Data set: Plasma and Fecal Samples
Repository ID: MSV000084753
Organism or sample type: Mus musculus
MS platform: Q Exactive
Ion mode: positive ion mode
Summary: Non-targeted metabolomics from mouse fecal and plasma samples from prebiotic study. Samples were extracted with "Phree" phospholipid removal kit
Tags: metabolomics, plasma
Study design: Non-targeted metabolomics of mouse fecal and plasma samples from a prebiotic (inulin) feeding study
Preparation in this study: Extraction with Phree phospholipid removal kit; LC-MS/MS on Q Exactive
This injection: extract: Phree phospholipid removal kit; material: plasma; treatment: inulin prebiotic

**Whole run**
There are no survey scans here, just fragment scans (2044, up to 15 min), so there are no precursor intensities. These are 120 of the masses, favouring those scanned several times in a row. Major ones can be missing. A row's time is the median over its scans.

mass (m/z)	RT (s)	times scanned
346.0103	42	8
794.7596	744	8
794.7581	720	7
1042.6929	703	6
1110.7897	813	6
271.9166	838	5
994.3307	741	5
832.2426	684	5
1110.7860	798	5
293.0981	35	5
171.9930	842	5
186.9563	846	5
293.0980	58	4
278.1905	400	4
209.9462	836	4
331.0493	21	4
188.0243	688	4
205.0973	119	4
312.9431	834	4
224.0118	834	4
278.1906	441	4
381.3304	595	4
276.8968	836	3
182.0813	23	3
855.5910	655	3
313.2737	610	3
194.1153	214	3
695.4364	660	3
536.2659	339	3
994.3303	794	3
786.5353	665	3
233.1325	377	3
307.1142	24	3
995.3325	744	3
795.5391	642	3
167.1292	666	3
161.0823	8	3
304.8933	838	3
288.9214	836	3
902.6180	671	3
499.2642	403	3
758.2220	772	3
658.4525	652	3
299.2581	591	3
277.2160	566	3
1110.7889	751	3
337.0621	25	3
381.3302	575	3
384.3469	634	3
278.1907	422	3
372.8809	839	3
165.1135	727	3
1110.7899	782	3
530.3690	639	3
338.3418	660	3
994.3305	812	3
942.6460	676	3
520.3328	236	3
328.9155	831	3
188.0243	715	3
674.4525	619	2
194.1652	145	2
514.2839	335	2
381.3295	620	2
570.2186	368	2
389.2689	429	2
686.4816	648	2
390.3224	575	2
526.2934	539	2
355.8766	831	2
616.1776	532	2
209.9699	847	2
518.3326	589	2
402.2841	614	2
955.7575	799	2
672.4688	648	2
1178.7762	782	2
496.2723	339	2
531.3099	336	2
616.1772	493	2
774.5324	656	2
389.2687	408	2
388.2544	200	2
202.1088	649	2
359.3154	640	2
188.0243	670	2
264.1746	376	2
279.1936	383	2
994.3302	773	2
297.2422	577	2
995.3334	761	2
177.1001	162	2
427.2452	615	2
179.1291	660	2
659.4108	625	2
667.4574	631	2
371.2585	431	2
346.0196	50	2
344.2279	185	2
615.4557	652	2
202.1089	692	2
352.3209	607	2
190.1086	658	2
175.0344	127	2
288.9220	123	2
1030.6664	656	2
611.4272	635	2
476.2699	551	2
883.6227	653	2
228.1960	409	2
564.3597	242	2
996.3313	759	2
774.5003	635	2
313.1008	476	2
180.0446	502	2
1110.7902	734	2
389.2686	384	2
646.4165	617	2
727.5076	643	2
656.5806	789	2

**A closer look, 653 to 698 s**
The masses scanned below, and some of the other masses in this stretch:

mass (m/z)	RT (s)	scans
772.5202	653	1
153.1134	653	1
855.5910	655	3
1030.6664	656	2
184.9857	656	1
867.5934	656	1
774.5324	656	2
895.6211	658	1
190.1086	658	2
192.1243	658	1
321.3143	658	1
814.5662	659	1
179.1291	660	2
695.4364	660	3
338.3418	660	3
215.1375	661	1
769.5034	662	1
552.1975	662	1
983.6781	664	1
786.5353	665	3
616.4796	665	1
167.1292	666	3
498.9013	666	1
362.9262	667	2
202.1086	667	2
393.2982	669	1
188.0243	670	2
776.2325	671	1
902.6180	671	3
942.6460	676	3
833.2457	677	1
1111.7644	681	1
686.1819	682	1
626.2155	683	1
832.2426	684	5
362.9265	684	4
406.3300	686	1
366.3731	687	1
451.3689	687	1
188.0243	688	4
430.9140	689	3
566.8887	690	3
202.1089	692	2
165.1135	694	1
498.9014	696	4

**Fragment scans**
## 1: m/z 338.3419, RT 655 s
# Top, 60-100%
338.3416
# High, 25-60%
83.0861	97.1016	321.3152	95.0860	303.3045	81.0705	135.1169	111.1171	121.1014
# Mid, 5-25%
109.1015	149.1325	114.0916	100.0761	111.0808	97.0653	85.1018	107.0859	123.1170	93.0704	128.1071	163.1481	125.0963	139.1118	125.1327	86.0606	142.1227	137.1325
Ion C22H44NO+, likely [M+H]+ of C22H43NO; structure open. Likely class: Fatty Acyls.
Peak formulas, by exact mass: 81.0705 = C6H9+; 83.0861 = C6H11+; 85.1018 = C6H13+; 86.0606 = C4H8NO+; 93.0704 = C7H9+; 95.0860 = C7H11+; 97.0653 = C6H9O+; 97.1016 = C7H13+; 100.0761 = C5H10NO+; 107.0859 = C8H11+; 109.1015 = C8H13+; 111.0808 = C7H11O+; 111.1171 = C8H15+; 114.0916 = C6H12NO+; 121.1014 = C9H13+; 123.1170 = C9H15+; 125.0963 = C8H13O+; 125.1327 = C9H17+; 128.1071 = C7H14NO+; 135.1169 = C10H15+; 137.1325 = C10H17+; 139.1118 = C9H15O+ (C13H29N lost); 142.1227 = C8H16NO+ (C14H28 lost); 149.1325 = C11H17+; 163.1481 = C12H19+; 303.3045 = C22H39+ (H2O + NH3 lost); 321.3152 = C22H41O+ (NH3 lost); 338.3416 = precursor

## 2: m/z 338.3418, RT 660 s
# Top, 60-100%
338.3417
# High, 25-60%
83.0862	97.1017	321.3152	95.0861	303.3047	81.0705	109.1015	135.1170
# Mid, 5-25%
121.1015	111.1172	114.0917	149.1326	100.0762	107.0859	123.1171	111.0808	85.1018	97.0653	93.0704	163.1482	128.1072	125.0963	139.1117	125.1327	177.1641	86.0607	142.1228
Ion C22H44NO+, likely [M+H]+ of C22H43NO; structure open. Likely class: Fatty Acyls.
Peak formulas, by exact mass: 81.0705 = C6H9+; 83.0862 = C6H11+; 85.1018 = C6H13+; 86.0607 = C4H8NO+; 93.0704 = C7H9+; 95.0861 = C7H11+; 97.0653 = C6H9O+; 97.1017 = C7H13+; 100.0762 = C5H10NO+; 107.0859 = C8H11+; 109.1015 = C8H13+; 111.0808 = C7H11O+; 111.1172 = C8H15+; 114.0917 = C6H12NO+; 121.1015 = C9H13+; 123.1171 = C9H15+; 125.0963 = C8H13O+; 125.1327 = C9H17+; 128.1072 = C7H14NO+; 135.1170 = C10H15+; 139.1117 = C9H15O+ (C13H29N lost); 142.1228 = C8H16NO+ (C14H28 lost); 149.1326 = C11H17+; 163.1482 = C12H19+; 177.1641 = C13H21+; 303.3047 = C22H39+ (H2O + NH3 lost); 321.3152 = C22H41O+ (NH3 lost); 338.3417 = precursor

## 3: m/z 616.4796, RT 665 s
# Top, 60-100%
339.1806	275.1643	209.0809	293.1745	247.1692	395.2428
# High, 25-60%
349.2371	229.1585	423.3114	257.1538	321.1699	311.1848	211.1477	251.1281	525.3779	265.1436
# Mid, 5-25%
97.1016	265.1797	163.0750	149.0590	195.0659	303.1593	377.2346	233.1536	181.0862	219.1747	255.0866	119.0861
Small ions: 119.0861 C9H11+, 97.1016 C7H13+.

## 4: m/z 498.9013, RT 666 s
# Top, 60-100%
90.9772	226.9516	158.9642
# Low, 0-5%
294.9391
Likely salt cluster ion.

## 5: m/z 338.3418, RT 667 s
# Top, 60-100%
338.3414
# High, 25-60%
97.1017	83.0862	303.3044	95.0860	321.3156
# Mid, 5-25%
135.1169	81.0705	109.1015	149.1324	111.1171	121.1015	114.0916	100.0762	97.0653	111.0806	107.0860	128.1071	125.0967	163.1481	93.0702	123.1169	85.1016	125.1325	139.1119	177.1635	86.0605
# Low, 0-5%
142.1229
Ion C22H44NO+, likely [M+H]+ of C22H43NO; structure open. Likely class: Fatty Acyls.
Peak formulas, by exact mass: 81.0705 = C6H9+; 83.0862 = C6H11+; 85.1016 = C6H13+; 86.0605 = C4H8NO+; 93.0702 = C7H9+; 95.0860 = C7H11+; 97.0653 = C6H9O+; 97.1017 = C7H13+; 100.0762 = C5H10NO+; 107.0860 = C8H11+; 109.1015 = C8H13+; 111.0806 = C7H11O+; 111.1171 = C8H15+; 114.0916 = C6H12NO+; 121.1015 = C9H13+; 123.1169 = C9H15+; 125.0967 = C8H13O+; 125.1325 = C9H17+; 128.1071 = C7H14NO+; 135.1169 = C10H15+; 139.1119 = C9H15O+ (C13H29N lost); 142.1229 = C8H16NO+ (C14H28 lost); 149.1324 = C11H17+; 163.1481 = C12H19+; 177.1635 = C13H21+; 303.3044 = C22H39+ (H2O + NH3 lost); 321.3156 = C22H41O+ (NH3 lost); 338.3414 = precursor

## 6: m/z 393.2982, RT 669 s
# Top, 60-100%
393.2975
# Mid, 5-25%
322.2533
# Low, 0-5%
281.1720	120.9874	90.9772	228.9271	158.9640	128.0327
Ion formula C22H42NaO4+; adduct and structure open. Another ion of the same compound would help confirm this.

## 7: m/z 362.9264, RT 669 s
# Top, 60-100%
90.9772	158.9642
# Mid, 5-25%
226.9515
Likely salt cluster ion.

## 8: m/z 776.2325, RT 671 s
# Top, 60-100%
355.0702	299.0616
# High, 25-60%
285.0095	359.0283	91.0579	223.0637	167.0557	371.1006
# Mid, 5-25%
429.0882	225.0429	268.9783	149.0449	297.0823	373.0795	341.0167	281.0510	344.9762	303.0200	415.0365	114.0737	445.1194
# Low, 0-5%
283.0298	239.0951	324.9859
Likely siloxane background ion.

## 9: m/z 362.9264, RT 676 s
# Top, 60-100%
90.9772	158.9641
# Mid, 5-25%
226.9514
Likely salt cluster ion.

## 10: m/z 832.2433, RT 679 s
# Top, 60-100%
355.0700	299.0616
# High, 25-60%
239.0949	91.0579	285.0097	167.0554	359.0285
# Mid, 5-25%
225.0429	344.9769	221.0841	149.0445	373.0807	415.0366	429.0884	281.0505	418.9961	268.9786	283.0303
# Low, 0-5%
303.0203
Likely siloxane background ion.

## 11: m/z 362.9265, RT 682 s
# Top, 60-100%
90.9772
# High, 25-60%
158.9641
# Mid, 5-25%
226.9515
Likely salt cluster ion.

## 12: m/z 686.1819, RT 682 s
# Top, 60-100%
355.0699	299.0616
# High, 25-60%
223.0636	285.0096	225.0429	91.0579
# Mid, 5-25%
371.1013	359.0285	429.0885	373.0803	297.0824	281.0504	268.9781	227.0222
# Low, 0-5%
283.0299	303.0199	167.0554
Likely siloxane background ion.

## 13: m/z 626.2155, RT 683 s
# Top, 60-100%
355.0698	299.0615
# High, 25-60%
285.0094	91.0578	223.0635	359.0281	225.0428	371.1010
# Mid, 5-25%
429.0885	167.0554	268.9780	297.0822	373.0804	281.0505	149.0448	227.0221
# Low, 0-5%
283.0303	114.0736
Likely siloxane background ion.

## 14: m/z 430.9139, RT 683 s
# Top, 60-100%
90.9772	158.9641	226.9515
Likely salt cluster ion.

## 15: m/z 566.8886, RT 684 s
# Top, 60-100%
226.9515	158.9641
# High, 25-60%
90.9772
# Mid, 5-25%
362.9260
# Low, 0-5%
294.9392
Likely salt cluster ion.

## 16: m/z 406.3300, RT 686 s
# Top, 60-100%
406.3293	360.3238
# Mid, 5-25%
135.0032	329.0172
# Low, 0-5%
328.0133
Ion formula C23H45NNaO3+; adduct and structure open. A better scan would help confirm this.
Peak formulas, by exact mass: 360.3238 = C22H43NNaO+ (CH2O2 lost); 406.3293 = precursor
Ranked candidates for C23H45NO3 [M+Na]+: Serinolamide A, CCCCCCCCCCCCCC=CCCC(=O)N(C)C(CO)COC, p=9%; 11-(dodecanoylamino)undecanoic acid, CCCCCCCCCCCC(=O)NCCCCCCCCCCC(=O)O, p=3%; none of these, p=88%

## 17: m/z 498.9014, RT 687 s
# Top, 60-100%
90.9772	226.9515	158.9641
Likely salt cluster ion.

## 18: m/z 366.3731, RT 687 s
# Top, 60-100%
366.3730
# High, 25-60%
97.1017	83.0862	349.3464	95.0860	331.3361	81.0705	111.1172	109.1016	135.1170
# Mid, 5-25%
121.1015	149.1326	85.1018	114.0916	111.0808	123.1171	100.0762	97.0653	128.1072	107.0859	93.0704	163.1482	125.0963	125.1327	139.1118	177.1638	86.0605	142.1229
Ion C24H48NO+, likely [M+H]+ of C24H47NO; structure open. Likely class: Fatty Acyls.
Peak formulas, by exact mass: 81.0705 = C6H9+; 83.0862 = C6H11+; 85.1018 = C6H13+; 86.0605 = C4H8NO+; 93.0704 = C7H9+; 95.0860 = C7H11+; 97.0653 = C6H9O+; 97.1017 = C7H13+; 100.0762 = C5H10NO+; 107.0859 = C8H11+; 109.1016 = C8H13+; 111.0808 = C7H11O+; 111.1172 = C8H15+; 114.0916 = C6H12NO+; 121.1015 = C9H13+; 123.1171 = C9H15+; 125.0963 = C8H13O+; 125.1327 = C9H17+; 128.1072 = C7H14NO+; 135.1170 = C10H15+; 139.1118 = C9H15O+; 142.1229 = C8H16NO+; 149.1326 = C11H17+; 163.1482 = C12H19+; 177.1638 = C13H21+; 331.3361 = C24H43+ (H2O + NH3 lost); 349.3464 = C24H45O+ (NH3 lost); 366.3730 = precursor

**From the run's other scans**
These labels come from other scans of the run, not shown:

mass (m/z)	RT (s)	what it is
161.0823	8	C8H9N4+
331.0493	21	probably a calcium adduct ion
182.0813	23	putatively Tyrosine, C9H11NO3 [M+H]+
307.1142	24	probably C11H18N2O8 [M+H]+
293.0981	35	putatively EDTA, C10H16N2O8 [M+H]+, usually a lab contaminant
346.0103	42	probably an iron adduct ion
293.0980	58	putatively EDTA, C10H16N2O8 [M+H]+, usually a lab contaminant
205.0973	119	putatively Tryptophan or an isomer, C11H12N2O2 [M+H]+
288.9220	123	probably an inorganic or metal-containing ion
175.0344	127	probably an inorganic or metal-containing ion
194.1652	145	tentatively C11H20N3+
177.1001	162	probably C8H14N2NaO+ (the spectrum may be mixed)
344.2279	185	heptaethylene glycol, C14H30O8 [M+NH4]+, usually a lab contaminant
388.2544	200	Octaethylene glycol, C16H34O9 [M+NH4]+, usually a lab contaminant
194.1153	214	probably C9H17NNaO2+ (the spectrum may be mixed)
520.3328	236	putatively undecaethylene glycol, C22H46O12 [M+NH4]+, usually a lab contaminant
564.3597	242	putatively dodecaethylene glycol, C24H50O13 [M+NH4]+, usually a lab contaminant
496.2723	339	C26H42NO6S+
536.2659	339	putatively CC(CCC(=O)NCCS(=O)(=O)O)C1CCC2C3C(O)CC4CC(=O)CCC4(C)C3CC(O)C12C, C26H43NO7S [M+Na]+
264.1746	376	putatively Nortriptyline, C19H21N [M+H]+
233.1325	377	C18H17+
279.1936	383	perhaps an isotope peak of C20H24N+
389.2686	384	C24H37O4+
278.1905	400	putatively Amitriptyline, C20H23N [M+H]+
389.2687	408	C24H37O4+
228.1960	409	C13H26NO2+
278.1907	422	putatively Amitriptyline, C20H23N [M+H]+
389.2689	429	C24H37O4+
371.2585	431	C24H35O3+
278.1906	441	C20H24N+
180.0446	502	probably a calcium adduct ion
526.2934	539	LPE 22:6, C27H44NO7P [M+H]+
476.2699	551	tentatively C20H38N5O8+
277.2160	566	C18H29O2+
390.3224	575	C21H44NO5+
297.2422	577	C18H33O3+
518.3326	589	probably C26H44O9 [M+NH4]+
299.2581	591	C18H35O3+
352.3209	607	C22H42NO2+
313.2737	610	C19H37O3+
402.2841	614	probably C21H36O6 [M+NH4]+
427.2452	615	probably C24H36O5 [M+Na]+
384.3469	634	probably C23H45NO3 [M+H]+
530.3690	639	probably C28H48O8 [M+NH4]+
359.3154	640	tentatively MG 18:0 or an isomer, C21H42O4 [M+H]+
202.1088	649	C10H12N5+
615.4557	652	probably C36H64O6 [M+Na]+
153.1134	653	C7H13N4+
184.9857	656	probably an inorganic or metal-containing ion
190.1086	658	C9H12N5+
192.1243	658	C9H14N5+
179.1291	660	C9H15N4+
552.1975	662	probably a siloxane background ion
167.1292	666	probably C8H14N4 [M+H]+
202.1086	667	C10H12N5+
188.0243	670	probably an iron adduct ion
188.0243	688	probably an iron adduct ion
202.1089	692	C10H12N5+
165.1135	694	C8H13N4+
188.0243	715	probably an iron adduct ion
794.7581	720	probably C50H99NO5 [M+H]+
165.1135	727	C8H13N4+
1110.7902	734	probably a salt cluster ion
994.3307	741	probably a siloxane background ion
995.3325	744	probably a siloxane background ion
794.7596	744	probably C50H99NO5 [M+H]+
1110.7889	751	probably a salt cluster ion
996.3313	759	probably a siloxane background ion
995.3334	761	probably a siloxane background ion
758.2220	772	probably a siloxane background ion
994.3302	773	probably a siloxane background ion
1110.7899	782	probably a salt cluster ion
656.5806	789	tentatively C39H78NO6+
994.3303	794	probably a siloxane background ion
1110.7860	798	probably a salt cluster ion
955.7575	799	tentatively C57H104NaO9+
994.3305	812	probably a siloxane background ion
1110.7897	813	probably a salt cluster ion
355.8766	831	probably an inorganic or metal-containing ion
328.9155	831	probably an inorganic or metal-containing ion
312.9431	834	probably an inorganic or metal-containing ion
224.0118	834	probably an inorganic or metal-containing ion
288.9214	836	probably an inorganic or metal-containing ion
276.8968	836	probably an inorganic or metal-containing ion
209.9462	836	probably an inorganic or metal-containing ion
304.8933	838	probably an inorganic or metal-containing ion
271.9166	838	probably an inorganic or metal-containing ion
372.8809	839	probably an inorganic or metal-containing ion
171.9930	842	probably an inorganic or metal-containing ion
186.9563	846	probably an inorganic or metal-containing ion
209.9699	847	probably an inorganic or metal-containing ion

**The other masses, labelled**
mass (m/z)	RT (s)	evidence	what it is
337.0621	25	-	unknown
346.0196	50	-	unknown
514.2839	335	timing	probably [M+H]+ of the molecule that gives 536.2659 (C26H43NO7S)
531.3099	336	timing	probably [M+NH4]+ of the molecule that gives 536.2659 (C26H43NO7S)
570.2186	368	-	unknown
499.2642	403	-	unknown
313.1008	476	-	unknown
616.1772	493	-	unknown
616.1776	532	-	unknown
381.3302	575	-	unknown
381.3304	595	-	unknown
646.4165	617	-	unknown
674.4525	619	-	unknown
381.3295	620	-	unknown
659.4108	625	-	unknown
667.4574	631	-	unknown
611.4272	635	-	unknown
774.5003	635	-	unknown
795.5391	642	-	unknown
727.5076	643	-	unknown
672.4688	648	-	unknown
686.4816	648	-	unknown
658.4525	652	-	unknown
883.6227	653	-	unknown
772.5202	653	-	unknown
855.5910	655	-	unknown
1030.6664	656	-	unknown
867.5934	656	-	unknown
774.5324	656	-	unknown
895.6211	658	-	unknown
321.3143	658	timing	probably [M+H-NH3]+ of the molecule that gives 338.3418 (C22H43NO)
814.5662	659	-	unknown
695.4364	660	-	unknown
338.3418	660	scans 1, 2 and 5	probably C22H43NO [M+H]+
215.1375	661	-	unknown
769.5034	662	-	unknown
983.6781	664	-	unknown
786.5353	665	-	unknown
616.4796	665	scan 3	unknown
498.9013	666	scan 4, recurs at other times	probably a salt cluster ion (perhaps background, or a peak's tail)
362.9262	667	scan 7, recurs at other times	probably a salt cluster ion (perhaps background, or a peak's tail)
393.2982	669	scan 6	probably C22H42NaO4+
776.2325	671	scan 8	probably a siloxane background ion
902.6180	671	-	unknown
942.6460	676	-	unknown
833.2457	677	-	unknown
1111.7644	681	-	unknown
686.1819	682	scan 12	probably a siloxane background ion
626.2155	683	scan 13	probably a siloxane background ion
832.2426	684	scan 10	probably a siloxane background ion
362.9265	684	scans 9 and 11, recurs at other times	probably a salt cluster ion (perhaps background, or a peak's tail)
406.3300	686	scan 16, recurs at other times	probably C23H45NNaO3+ (perhaps background, or a peak's tail)
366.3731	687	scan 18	probably C24H47NO [M+H]+
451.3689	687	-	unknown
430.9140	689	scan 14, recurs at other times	probably a salt cluster ion (perhaps background, or a peak's tail)
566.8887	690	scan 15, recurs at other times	probably a salt cluster ion (perhaps background, or a peak's tail)
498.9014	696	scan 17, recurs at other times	probably a salt cluster ion (perhaps background, or a peak's tail)
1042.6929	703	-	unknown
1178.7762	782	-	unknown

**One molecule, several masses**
- At 339 s, 3 masses probably come from one molecule, putatively CC(CCC(=O)NCCS(=O)(=O)O)C1CCC2C3C(O)CC4CC(=O)CCC4(C)C3CC(O)C12C (C26H43NO7S): 536.2659 [M+Na]+, 514.2839 [M+H]+ and 531.3099 [M+NH4]+.
- At 660 s, 2 masses probably come from one molecule, C22H43NO: 338.3418 [M+H]+ and 321.3143 [M+H-NH3]+.